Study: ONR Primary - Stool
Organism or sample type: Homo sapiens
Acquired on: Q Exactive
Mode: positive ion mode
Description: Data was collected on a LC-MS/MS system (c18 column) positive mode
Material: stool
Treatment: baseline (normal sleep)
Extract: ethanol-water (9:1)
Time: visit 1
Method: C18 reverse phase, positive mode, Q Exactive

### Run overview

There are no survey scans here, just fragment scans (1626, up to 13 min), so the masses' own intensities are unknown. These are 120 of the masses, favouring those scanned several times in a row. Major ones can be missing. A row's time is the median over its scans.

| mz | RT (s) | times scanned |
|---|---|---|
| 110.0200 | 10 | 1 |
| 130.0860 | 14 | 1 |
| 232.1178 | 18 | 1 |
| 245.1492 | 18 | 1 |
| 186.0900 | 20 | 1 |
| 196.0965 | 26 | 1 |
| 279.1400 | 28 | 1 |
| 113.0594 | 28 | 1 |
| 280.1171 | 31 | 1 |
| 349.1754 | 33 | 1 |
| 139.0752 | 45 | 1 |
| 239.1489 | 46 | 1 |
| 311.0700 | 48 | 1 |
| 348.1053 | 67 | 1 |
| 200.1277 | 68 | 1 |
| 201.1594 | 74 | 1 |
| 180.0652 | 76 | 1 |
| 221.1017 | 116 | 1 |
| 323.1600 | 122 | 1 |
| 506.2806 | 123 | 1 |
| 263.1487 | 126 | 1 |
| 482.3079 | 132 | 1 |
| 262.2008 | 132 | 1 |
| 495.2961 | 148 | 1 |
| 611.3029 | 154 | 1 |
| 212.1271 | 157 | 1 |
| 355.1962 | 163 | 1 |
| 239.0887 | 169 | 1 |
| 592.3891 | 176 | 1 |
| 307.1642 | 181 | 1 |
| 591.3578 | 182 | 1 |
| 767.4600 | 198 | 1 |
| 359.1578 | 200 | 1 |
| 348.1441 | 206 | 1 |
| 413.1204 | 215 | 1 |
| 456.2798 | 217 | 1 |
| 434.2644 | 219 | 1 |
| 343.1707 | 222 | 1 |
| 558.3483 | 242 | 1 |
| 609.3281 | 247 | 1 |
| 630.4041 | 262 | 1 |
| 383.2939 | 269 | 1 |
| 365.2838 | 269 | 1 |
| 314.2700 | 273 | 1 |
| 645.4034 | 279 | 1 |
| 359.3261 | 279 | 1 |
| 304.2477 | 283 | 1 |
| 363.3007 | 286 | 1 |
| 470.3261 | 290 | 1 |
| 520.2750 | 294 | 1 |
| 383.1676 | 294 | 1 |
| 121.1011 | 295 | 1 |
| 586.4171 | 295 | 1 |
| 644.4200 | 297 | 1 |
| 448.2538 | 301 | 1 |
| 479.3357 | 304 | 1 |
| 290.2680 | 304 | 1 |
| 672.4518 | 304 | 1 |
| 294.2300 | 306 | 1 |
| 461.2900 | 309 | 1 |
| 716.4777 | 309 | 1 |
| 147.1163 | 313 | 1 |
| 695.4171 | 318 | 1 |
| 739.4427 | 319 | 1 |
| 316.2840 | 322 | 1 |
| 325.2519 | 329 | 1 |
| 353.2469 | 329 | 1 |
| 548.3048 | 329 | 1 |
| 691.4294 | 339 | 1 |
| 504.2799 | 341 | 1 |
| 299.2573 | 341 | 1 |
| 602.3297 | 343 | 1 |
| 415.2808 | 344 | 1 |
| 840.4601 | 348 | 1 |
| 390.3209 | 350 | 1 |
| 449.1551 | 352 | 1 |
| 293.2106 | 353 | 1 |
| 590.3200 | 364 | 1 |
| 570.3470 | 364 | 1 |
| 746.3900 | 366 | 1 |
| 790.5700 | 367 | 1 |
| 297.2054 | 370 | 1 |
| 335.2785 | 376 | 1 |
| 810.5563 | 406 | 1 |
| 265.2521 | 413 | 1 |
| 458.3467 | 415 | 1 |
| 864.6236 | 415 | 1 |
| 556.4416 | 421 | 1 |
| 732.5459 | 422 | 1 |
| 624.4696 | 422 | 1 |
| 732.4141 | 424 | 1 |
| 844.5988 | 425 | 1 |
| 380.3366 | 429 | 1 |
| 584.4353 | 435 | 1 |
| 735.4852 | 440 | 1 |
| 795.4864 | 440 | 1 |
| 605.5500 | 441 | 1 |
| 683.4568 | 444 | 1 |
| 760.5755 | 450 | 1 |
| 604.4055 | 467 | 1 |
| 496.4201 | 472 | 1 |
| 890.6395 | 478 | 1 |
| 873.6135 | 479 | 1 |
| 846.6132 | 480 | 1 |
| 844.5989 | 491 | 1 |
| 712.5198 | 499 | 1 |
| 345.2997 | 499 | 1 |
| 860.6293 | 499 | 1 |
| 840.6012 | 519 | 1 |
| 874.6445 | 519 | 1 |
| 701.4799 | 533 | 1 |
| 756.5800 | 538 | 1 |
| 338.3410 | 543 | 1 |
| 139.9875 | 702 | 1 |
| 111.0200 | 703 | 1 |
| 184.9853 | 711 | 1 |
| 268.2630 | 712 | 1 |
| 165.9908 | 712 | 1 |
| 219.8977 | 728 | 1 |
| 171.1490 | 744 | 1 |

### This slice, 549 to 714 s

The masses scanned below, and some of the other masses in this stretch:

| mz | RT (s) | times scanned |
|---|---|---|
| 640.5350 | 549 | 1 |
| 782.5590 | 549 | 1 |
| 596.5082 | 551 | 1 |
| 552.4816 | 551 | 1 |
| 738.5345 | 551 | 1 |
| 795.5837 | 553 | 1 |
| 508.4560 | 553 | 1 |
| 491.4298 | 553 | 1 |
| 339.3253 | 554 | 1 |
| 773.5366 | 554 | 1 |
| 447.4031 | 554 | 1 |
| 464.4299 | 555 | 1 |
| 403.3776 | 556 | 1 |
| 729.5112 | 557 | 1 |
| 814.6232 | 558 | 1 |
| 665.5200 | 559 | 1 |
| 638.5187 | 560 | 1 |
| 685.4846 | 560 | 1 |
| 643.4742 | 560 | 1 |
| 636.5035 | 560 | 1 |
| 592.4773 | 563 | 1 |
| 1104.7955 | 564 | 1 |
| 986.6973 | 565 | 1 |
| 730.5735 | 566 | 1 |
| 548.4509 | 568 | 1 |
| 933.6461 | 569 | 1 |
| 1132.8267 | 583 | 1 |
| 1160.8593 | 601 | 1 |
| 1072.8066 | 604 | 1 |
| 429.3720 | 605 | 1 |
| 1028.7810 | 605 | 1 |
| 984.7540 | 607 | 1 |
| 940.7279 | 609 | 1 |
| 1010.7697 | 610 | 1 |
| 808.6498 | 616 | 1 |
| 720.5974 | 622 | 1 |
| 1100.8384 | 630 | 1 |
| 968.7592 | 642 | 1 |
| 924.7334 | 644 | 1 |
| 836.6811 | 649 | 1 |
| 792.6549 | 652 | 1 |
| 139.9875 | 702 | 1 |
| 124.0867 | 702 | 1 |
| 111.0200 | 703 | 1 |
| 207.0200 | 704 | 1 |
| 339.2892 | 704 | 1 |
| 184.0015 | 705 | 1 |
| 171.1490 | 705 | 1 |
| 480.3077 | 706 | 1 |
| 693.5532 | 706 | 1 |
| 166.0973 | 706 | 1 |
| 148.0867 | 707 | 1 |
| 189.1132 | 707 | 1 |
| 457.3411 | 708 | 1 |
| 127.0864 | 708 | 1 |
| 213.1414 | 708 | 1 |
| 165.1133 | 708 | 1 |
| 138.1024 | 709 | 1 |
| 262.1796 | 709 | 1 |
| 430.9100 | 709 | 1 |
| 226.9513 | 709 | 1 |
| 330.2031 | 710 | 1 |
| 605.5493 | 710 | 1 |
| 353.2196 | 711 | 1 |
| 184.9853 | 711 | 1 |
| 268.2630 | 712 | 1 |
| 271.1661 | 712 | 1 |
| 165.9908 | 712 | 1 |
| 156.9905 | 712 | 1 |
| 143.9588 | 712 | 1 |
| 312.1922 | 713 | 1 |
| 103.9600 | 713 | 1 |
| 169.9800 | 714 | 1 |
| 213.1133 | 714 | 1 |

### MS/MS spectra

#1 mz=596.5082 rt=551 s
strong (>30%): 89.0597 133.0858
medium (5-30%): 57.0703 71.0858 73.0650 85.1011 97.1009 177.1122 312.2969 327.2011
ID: Ion C32H70NO8+, likely [M+NH4]+ of C32H66O8; structure open. (p = 0.97). Likely class: Organooxygen compounds.
Fragment ions:
- 327.2011: C14H31O8+
- 97.1009: C7H13+
- 85.1011: C6H13+
- 73.0650: C4H9O+
- 71.0858: C5H11+
- 57.0703: C4H9+
Candidates for C32H66O8 [M+NH4]+, with the chance of each:
- CCCCCCCCCCCCCCCCCCOCCOCCOCCOCCOCCOCCOCCO: 51%
- other: 49%

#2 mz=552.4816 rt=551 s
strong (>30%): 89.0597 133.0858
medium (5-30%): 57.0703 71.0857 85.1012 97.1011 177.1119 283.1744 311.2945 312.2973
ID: Tentatively CCCCCCCCCCCCCCCCCCOCCOCCOCCOCCOCCOCCO or a related isomer (C30H62O7, [M+NH4]+). (p = 0.67). Likely class: Organooxygen compounds.
Fragment ions:
- 283.1744: C12H27O7+
- 97.1011: C7H13+
- 85.1012: C6H13+
- 71.0857: C5H11+
- 57.0703: C4H9+

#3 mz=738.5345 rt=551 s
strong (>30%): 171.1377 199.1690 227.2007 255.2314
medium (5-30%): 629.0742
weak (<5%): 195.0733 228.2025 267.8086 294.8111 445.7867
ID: Ion formula probably C38H76NO12+. (p = 0.51).
Fragment ions:
- 255.2314: C16H31O2+
- 227.2007: C14H27O2+
- 199.1690: C12H23O2+
- 171.1377: C10H19O2+

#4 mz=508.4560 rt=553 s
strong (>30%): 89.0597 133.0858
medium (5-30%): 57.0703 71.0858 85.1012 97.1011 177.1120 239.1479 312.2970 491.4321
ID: Ion C28H62NO6+, likely [M+NH4]+ of C28H58O6; structure open. (p = 0.93). Likely class: Organooxygen compounds.
Fragment ions:
- 239.1479: C10H23O6+
- 97.1011: C7H13+
- 85.1012: C6H13+
- 71.0858: C5H11+
- 57.0703: C4H9+
Candidates for C28H58O6 [M+NH4]+, with the chance of each:
- 2-[2-[2-[2-(2-octadecoxyethoxy)ethoxy]ethoxy]ethoxy]ethanol, CCCCCCCCCCCCCCCCCCOCCOCCOCCOCCOCCO: 49%
- other: 51%

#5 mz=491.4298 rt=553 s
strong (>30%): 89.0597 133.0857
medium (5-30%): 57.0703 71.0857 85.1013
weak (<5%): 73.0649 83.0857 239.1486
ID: Elutes with scan 4, and the two masses fit one molecule, C28H58O6, as [M+NH4]+ there and [M+H]+ here. So this ion is probably C28H59O6+.
Fragment ions:
- 239.1486: C10H23O6+
- 85.1013: C6H13+
- 73.0649: C4H9O+
- 71.0857: C5H11+
- 57.0703: C4H9+

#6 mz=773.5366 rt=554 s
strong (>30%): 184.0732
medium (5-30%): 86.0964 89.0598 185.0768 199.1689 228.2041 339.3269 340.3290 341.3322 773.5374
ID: By mass alone: 89.0598 C4H9O2+, 86.0964 C5H12N+.

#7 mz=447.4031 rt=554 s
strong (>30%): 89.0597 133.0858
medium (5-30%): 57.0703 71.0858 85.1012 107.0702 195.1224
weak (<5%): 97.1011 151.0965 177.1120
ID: Tentatively 2-[2-[2-(2-octadecoxyethoxy)ethoxy]ethoxy]ethanol, CCCCCCCCCCCCCCCCCCOCCOCCOCCOCCO or a related isomer (C26H54O5, [M+H]+). (p = 0.53).
Fragment ions:
- 195.1224: C8H19O5+
- 151.0965: C6H15O4+
- 107.0702: C4H11O3+
- 85.1012: C6H13+
- 71.0858: C5H11+
- 57.0703: C4H9+

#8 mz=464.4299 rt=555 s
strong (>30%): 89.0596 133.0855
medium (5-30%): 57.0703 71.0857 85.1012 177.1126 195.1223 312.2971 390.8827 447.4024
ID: Elutes with scan 7, and the two masses fit one molecule, C26H54O5, as [M+H]+ there and [M+NH4]+ here. Tentatively 2-[2-[2-(2-octadecoxyethoxy)ethoxy]ethoxy]ethanol, CCCCCCCCCCCCCCCCCCOCCOCCOCCOCCO or a related isomer (C26H54O5, [M+NH4]+). (p = 0.66). Likely class: Organooxygen compounds.
Fragment ions:
- 195.1223: C8H19O5+
- 85.1012: C6H13+
- 71.0857: C5H11+
- 57.0703: C4H9+

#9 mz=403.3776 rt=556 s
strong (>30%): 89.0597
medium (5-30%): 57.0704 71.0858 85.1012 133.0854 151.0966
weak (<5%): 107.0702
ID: Likely 2-[2-(2-octadecoxyethoxy)ethoxy]ethanol, CCCCCCCCCCCCCCCCCCOCCOCCOCCO or a close isomer (C24H50O4, [M+H]+). (p = 0.72).
Fragment ions:
- 151.0966: C6H15O4+
- 85.1012: C6H13+
- 71.0858: C5H11+
- 57.0704: C4H9+

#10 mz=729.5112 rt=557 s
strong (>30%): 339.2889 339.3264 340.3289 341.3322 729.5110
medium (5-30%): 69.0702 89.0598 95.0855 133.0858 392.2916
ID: By mass alone: 95.0855 C7H11+, 89.0598 C4H9O2+, 69.0702 C5H9+.

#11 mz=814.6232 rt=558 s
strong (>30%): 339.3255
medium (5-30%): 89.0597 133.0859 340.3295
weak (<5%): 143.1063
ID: Ion C42H88NO13+, likely [M+NH4]+ of C42H84O13; structure open. (p = 0.83).
Fragment ions:
- 339.3255: C22H43O2+
- 89.0597: C4H9O2+
Candidates for C42H84O13 [M+NH4]+, with the chance of each:
- CCCCCCCCCCCCCCCCCCCC(=O)OCCOCCOCCOCCOCCOCCOCCOCCOCCOCCOCCO (in silico): 19%
- other: 81%

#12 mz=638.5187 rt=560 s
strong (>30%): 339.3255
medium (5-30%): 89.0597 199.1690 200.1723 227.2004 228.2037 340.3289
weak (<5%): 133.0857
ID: Ion C34H72NO9+, likely [M+NH4]+ of C34H68O9; structure open. (p = 0.79).
Fragment ions:
- 339.3255: C22H43O2+
- 227.2004: C14H27O2+
- 199.1690: C12H23O2+
Candidates for C34H68O9 [M+NH4]+, with the chance of each:
- CCCCCCCCCCCCCCCCCCCC(=O)OCCOCCOCCOCCOCCOCCOCCO (in silico): 19%
- other: 81%

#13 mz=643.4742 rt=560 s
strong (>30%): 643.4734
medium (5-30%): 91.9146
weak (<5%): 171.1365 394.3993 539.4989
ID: Appears at about the same time as scan 12, and the two masses fit one molecule, C34H68O9, as [M+NH4]+ there and [M+Na]+ here. That would make the ion C34H68NaO9+.

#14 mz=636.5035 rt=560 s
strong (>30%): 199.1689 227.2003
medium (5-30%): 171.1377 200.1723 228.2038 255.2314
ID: Likely CCCCCCCCCCCC(=O)OCCOCCOCCOCCOCCOCCOC(=O)CCCCCCCCC or a close isomer (C34H66O9, [M+NH4]+). (p = 0.73).
Fragment ions:
- 255.2314: C16H31O2+
- 227.2003: C14H27O2+
- 199.1689: C12H23O2+
- 171.1377: C10H19O2+

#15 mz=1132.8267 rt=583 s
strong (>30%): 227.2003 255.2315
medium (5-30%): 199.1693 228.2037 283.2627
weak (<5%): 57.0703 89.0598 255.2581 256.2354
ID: Ion formula probably C58H118NO19+. (p = 0.54).
Fragment ions:
- 283.2627: C18H35O2+
- 255.2315: C16H31O2+
- 227.2003: C14H27O2+
- 199.1693: C12H23O2+
Candidates for C58H114O19 [M+NH4]+, with the chance of each:
- CCCCCCCCCCCCCC(=O)OCCOCCOCCOCCOCCOCCOCCOCCOCCOCCOCCOCCOCCOCCOCCOCCOC(=O)CCCCCCCCCCC (in silico): 16%
- other: 84%

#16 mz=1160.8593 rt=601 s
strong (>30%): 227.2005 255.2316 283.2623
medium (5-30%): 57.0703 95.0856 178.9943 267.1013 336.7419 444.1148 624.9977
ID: By mass alone: 95.0856 C7H11+, 57.0703 C4H9+.

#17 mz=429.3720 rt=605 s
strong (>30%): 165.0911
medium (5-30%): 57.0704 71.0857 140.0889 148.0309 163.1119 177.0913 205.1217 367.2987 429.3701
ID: Ion formula probably C29H49O2+. (p = 0.81). Likely class: Prenol lipids.
Fragment ions:
- 429.3701: C29H49O2+ (precursor)
- 367.2987: C26H39O+
- 205.1217: C13H17O2+
- 177.0913: C11H13O2+
- 165.0911: C10H13O2+
- 163.1119: C11H15O+
- 71.0857: C5H11+
- 57.0704: C4H9+

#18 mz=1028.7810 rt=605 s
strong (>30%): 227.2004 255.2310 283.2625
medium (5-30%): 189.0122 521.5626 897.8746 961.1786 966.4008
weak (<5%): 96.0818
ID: Ion formula probably C54H110NO16+. (p = 0.58).
Fragment ions:
- 283.2625: C18H35O2+
- 255.2310: C16H31O2+
- 227.2004: C14H27O2+
Candidates for C54H106O16 [M+NH4]+, with the chance of each:
- CCCCCCCCCCCCCCCC(=O)OCCOCCOCCOCCOCCOCCOCCOCCOCCOCCOCCOCCOCCOC(=O)CCCCCCCCCCC (in silico): 21%
- other: 79%

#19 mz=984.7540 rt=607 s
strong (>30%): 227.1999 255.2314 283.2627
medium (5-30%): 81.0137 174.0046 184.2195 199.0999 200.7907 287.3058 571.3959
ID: Tentatively CCCCCCCCCCCCCCCC(=O)OCCOCCOCCOCCOCCOCCOCCOCCOCCOCCOCCOCCOC(=O)CCCCCCCCCCC or a related isomer (C52H102O15, [M+NH4]+). (p = 0.66).
Fragment ions:
- 283.2627: C18H35O2+
- 255.2314: C16H31O2+
- 227.1999: C14H27O2+

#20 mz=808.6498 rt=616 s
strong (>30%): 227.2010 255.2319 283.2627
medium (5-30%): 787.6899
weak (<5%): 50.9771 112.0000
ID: Tentatively CCCCCCCCCCCCCCCC(=O)OCCOCCOCCOCCOCCOCCOCCOCCOC(=O)CCCCCCCCCCC or a related isomer (C44H86O11, [M+NH4]+). (p = 0.54). Likely class: Glycerolipids.
Fragment ions:
- 283.2627: C18H35O2+
- 255.2319: C16H31O2+
- 227.2010: C14H27O2+

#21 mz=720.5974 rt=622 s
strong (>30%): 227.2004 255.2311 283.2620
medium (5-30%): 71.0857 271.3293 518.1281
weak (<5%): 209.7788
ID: Ranked ion formulas (unconfirmed): C40H82NO9+, score 0.85. If right, neutral C40H81NO9, [M+H]+. Under C40H82NO9+: assigned product ions: 283.2620 C18H35O2+, 255.2311 C16H31O2+, 227.2004 C14H27O2+, 71.0857 C5H11+.

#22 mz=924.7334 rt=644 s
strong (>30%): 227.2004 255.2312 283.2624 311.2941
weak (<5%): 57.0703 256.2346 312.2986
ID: Tentatively CCCCCCCCCCCCCCCCCC(=O)OCCOCCOCCOCCOCCOCCOCCOCCOCCOCCOC(=O)CCCCCCCCCCC or a related isomer (C50H98O13, [M+NH4]+). (p = 0.67).
Fragment ions:
- 311.2941: C20H39O2+
- 283.2624: C18H35O2+
- 255.2312: C16H31O2+
- 227.2004: C14H27O2+

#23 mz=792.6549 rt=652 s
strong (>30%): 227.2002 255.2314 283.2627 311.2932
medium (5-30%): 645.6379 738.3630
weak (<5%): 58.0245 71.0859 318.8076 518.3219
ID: Tentatively CCCCCCCCCCCCCCCCCC(=O)OCCOCCOCCOCCOCCOCCOCCOC(=O)CCCCCCCCCCC or a related isomer (C44H86O10, [M+NH4]+). (p = 0.55). Likely class: Glycerolipids.
Fragment ions:
- 311.2932: C20H39O2+
- 283.2627: C18H35O2+
- 255.2314: C16H31O2+
- 227.2002: C14H27O2+
- 71.0859: C5H11+

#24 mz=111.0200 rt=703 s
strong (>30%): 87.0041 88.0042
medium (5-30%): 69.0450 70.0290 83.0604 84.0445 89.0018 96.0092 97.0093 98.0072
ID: No confident match or formula.

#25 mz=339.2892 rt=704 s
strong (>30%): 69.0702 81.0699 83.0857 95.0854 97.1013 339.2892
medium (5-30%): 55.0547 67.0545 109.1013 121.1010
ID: The ion is C21H39O3+. (p = 1.00). Likely class: Glycerolipids. Possibly formed in the source.
Fragment ions:
- 339.2892: C21H39O3+ (precursor)
- 121.1010: C9H13+
- 109.1013: C8H13+
- 97.1013: C7H13+
- 95.0854: C7H11+
- 83.0857: C6H11+
- 81.0699: C6H9+
- 69.0702: C5H9+
- 67.0545: C5H7+
- 55.0547: C4H7+

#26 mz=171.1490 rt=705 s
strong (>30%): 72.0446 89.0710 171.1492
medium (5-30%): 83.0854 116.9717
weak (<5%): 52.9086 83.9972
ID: Ion C9H19N2O+, likely [M+H]+ of C9H18N2O; structure open. (p = 0.96).
Fragment ions:
- 171.1492: C9H19N2O+ (precursor)
- 89.0710: C3H9N2O+ (C6H10 lost)
- 83.0854: C6H11+ (C3H8N2O lost)
- 72.0446: C3H6NO+ (C6H13N lost)
Candidates for C9H18N2O [M+H]+, with the chance of each:
- 3-Cyclohexyl-1,1-dimethylurea, CN(C)C(=O)NC1CCCCC1: 29%
- other: 71%

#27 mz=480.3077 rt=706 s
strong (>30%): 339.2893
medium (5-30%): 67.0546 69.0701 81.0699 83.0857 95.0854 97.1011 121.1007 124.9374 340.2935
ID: LPE 18:1, C23H46NO7P, [M+H]+; lysophosphatidylethanolamine by its class-specific fragments.
Fragment ions:
- 339.2893: C21H39O3+ (C2H8NO4P lost)
- 121.1007: C9H13+
- 97.1011: C7H13+
- 95.0854: C7H11+
- 83.0857: C6H11+
- 81.0699: C6H9+
- 69.0701: C5H9+
- 67.0546: C5H7+

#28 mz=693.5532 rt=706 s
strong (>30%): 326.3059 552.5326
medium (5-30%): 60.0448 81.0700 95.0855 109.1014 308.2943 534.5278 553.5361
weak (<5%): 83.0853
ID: The ion is C37H78N2O7P+.

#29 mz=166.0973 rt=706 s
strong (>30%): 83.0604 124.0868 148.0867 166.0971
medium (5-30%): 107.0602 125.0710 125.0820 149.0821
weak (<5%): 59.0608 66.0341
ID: The ion is C8H12N3O+. (p = 0.99).
Fragment ions:
- 166.0971: C8H12N3O+ (precursor)
- 148.0867: C8H10N3+ (H2O lost)
- 125.0710: C6H9N2O+ (C2H3N lost)
- 124.0868: C6H10N3+ (C2H2O lost)
- 107.0602: C6H7N2+ (C2H5NO lost)
- 83.0604: C4H7N2+ (C4H5NO lost)

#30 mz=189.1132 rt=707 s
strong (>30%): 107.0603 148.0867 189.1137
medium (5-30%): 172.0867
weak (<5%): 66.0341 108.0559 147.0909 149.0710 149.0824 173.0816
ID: The ion is C10H13N4+. (p = 1.00).
Fragment ions:
- 189.1137: C10H13N4+ (precursor)
- 173.0816: C9H9N4+ (CH4 lost)
- 172.0867: C10H10N3+ (NH3 lost)
- 149.0824: C7H9N4+ (C3H4 lost)
- 148.0867: C8H10N3+ (C2H3N lost)
- 147.0909: C9H11N2+ (CH2N2 lost)
- 108.0559: C5H6N3+ (C5H7N lost)
- 107.0603: C6H7N2+ (C4H6N2 lost)
- 66.0341: C4H4N+ (C6H9N3 lost)

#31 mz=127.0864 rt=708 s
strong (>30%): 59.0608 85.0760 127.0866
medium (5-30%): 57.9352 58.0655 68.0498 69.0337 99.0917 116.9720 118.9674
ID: Ion C6H11N2O+, likely [M+H]+ of C6H10N2O; structure open. (p = 0.90).
Fragment ions:
- 127.0866: C6H11N2O+ (precursor)
- 99.0917: C5H11N2+ (CO lost)
- 85.0760: C4H9N2+ (C2H2O lost)
- 69.0337: C4H5O+ (C2H6N2 lost)
- 68.0498: C4H6N+ (C2H5NO lost)
- 59.0608: C2H7N2+ (C4H4O lost)
- 58.0655: C3H8N+ (C3H3NO lost)
Candidates for C6H10N2O [M+H]+, with the chance of each:
- 2,4-dimethyl-4,5-dihydro-1H-pyrimidin-6-one, CC1=NC(C)CC(=O)N1: 45%
- 2-methyl-1,4,5,6-tetrahydro-1,3-diazepin-7-one, CC1=NCCCC(=O)N1: 6%
- other: 49%

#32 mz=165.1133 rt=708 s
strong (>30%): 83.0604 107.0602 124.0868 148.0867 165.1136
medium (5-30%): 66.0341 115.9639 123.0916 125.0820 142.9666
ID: The ion is C8H13N4+. (p = 1.00).
Fragment ions:
- 165.1136: C8H13N4+ (precursor)
- 148.0867: C8H10N3+ (NH3 lost)
- 125.0820: C5H9N4+ (C3H4 lost)
- 124.0868: C6H10N3+ (C2H3N lost)
- 123.0916: C7H11N2+ (CH2N2 lost)
- 107.0602: C6H7N2+ (C2H6N2 lost)
- 83.0604: C4H7N2+ (C4H6N2 lost)
- 66.0341: C4H4N+ (C4H9N3 lost)

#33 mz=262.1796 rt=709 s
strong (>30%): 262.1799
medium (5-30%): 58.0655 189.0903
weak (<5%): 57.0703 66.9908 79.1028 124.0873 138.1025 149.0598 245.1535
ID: The ion is C16H24NO2+. (p = 1.00).
Fragment ions:
- 262.1799: C16H24NO2+ (precursor)
- 245.1535: C16H21O2+ (NH3 lost)
- 189.0903: C12H13O2+ (C4H11N lost)
- 149.0598: C9H9O2+ (C7H15N lost)
- 58.0655: C3H8N+
- 57.0703: C4H9+

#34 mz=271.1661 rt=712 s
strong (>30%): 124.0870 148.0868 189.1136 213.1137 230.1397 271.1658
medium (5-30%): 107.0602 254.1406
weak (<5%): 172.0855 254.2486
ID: Ion formula probably C14H19N6+. (p = 0.58).
Fragment ions:
- 271.1658: C14H19N6+ (precursor)
- 254.1406: C14H16N5+ (NH3 lost)
- 230.1397: C12H16N5+ (C2H3N lost)
- 213.1137: C12H13N4+ (C2H6N2 lost)
- 189.1136: C10H13N4+ (C4H6N2 lost)
- 148.0868: C8H10N3+ (C6H9N3 lost)
- 124.0870: C6H10N3+ (C8H9N3 lost)
- 107.0602: C6H7N2+ (C8H12N4 lost)

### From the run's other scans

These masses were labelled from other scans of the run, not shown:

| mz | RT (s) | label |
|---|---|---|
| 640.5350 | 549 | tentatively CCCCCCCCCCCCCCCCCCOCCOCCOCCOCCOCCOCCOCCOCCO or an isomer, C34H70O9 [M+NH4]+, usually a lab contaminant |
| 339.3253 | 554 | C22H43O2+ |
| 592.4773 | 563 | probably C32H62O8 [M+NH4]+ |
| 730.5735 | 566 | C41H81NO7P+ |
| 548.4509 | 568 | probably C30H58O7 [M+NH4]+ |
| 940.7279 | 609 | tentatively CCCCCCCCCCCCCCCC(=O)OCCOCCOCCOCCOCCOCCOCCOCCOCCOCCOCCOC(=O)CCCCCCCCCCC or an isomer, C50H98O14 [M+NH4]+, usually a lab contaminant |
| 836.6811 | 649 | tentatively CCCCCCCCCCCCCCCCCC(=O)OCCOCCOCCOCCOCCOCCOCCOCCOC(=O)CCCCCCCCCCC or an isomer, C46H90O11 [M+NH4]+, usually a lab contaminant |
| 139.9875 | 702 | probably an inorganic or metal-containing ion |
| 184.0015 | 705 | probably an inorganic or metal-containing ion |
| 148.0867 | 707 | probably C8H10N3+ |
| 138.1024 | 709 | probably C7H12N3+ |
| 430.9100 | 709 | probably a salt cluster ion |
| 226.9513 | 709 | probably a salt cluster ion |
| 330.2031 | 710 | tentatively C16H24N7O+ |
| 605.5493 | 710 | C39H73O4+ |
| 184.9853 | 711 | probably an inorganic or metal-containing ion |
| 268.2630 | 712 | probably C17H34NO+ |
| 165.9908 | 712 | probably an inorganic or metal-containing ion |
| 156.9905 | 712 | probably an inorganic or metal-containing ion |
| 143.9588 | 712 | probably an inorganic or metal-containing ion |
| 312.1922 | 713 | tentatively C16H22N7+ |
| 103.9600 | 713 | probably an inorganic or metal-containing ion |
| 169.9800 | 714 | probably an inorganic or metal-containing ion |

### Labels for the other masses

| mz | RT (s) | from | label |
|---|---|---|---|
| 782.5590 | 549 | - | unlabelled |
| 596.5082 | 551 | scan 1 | probably C32H66O8 [M+NH4]+, in a PEG-type series, so probably a contaminant |
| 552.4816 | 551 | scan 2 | tentatively CCCCCCCCCCCCCCCCCCOCCOCCOCCOCCOCCOCCO or an isomer, C30H62O7 [M+NH4]+, usually a lab contaminant |
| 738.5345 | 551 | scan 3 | tentatively C38H76NO12+ |
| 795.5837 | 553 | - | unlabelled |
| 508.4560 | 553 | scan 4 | probably C28H58O6 [M+NH4]+, in a PEG-type series, so probably a contaminant |
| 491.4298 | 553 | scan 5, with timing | probably [M+H]+ of the molecule that gives 508.4560 (C28H58O6), in a PEG-type series, so probably a contaminant |
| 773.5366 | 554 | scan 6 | unlabelled |
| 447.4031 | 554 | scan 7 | tentatively 2-[2-[2-(2-octadecoxyethoxy)ethoxy]ethoxy]ethanol or an isomer, C26H54O5 [M+H]+, usually a lab contaminant |
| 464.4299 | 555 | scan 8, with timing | probably [M+NH4]+ of the molecule that gives 447.4031 (C26H54O5), usually a lab contaminant |
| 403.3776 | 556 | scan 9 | likely 2-[2-(2-octadecoxyethoxy)ethoxy]ethanol or an isomer, C24H50O4 [M+H]+, usually a lab contaminant |
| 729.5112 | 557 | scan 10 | unlabelled |
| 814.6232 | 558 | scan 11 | probably C42H84O13 [M+NH4]+ |
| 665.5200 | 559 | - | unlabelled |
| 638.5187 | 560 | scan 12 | probably C34H68O9 [M+NH4]+ |
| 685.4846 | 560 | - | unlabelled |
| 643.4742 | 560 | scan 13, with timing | probably [M+Na]+ of the molecule that gives 638.5187 (C34H68O9) |
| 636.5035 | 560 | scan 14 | likely CCCCCCCCCCCC(=O)OCCOCCOCCOCCOCCOCCOC(=O)CCCCCCCCC or an isomer, C34H66O9 [M+NH4]+, usually a lab contaminant |
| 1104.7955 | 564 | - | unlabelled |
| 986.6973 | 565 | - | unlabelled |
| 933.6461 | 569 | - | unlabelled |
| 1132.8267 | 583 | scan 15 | tentatively C58H118NO19+ |
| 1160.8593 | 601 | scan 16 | unlabelled |
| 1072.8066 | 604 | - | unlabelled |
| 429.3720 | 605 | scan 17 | tentatively C29H49O2+ |
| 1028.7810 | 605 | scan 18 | tentatively C54H110NO16+ |
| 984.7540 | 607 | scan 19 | tentatively CCCCCCCCCCCCCCCC(=O)OCCOCCOCCOCCOCCOCCOCCOCCOCCOCCOCCOCCOC(=O)CCCCCCCCCCC or an isomer, C52H102O15 [M+NH4]+, usually a lab contaminant |
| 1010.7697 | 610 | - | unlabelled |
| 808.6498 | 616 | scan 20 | tentatively CCCCCCCCCCCCCCCC(=O)OCCOCCOCCOCCOCCOCCOCCOCCOC(=O)CCCCCCCCCCC or an isomer, C44H86O11 [M+NH4]+, usually a lab contaminant |
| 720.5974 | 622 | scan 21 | unlabelled |
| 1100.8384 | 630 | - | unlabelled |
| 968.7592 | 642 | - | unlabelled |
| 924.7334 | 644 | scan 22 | tentatively CCCCCCCCCCCCCCCCCC(=O)OCCOCCOCCOCCOCCOCCOCCOCCOCCOCCOC(=O)CCCCCCCCCCC or an isomer, C50H98O13 [M+NH4]+, usually a lab contaminant |
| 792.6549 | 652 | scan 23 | tentatively CCCCCCCCCCCCCCCCCC(=O)OCCOCCOCCOCCOCCOCCOCCOC(=O)CCCCCCCCCCC or an isomer, C44H86O10 [M+NH4]+, usually a lab contaminant |
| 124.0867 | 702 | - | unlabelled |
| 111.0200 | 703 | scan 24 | unlabelled |
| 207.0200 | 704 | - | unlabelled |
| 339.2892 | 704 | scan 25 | C21H39O3+ |
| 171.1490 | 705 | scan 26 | probably C9H18N2O [M+H]+ |
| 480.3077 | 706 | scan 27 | LPE 18:1, C23H46NO7P [M+H]+ |
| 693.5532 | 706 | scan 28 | probably C37H78N2O7P+ |
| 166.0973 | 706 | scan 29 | C8H12N3O+ |
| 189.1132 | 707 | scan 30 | C10H13N4+ |
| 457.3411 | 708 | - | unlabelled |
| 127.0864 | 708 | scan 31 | probably C6H10N2O [M+H]+ |
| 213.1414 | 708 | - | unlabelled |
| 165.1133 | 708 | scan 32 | C8H13N4+ |
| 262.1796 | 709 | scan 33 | C16H24NO2+ |
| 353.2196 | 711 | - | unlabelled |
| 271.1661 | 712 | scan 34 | tentatively C14H19N6+ |
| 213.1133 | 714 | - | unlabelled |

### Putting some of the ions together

- At 553 s, 2 masses probably come from one molecule, C28H58O6, in a PEG-type series, so probably a contaminant: 508.4560 [M+NH4]+ and 491.4298 [M+H]+.
- At 554 s, 2 masses probably come from one molecule, tentatively 2-[2-[2-(2-octadecoxyethoxy)ethoxy]ethoxy]ethanol or an isomer (C26H54O5), usually a lab contaminant: 447.4031 [M+H]+ and 464.4299 [M+NH4]+.
- At 560 s, 2 masses probably come from one molecule, C34H68O9: 638.5187 [M+NH4]+ and 643.4742 [M+Na]+.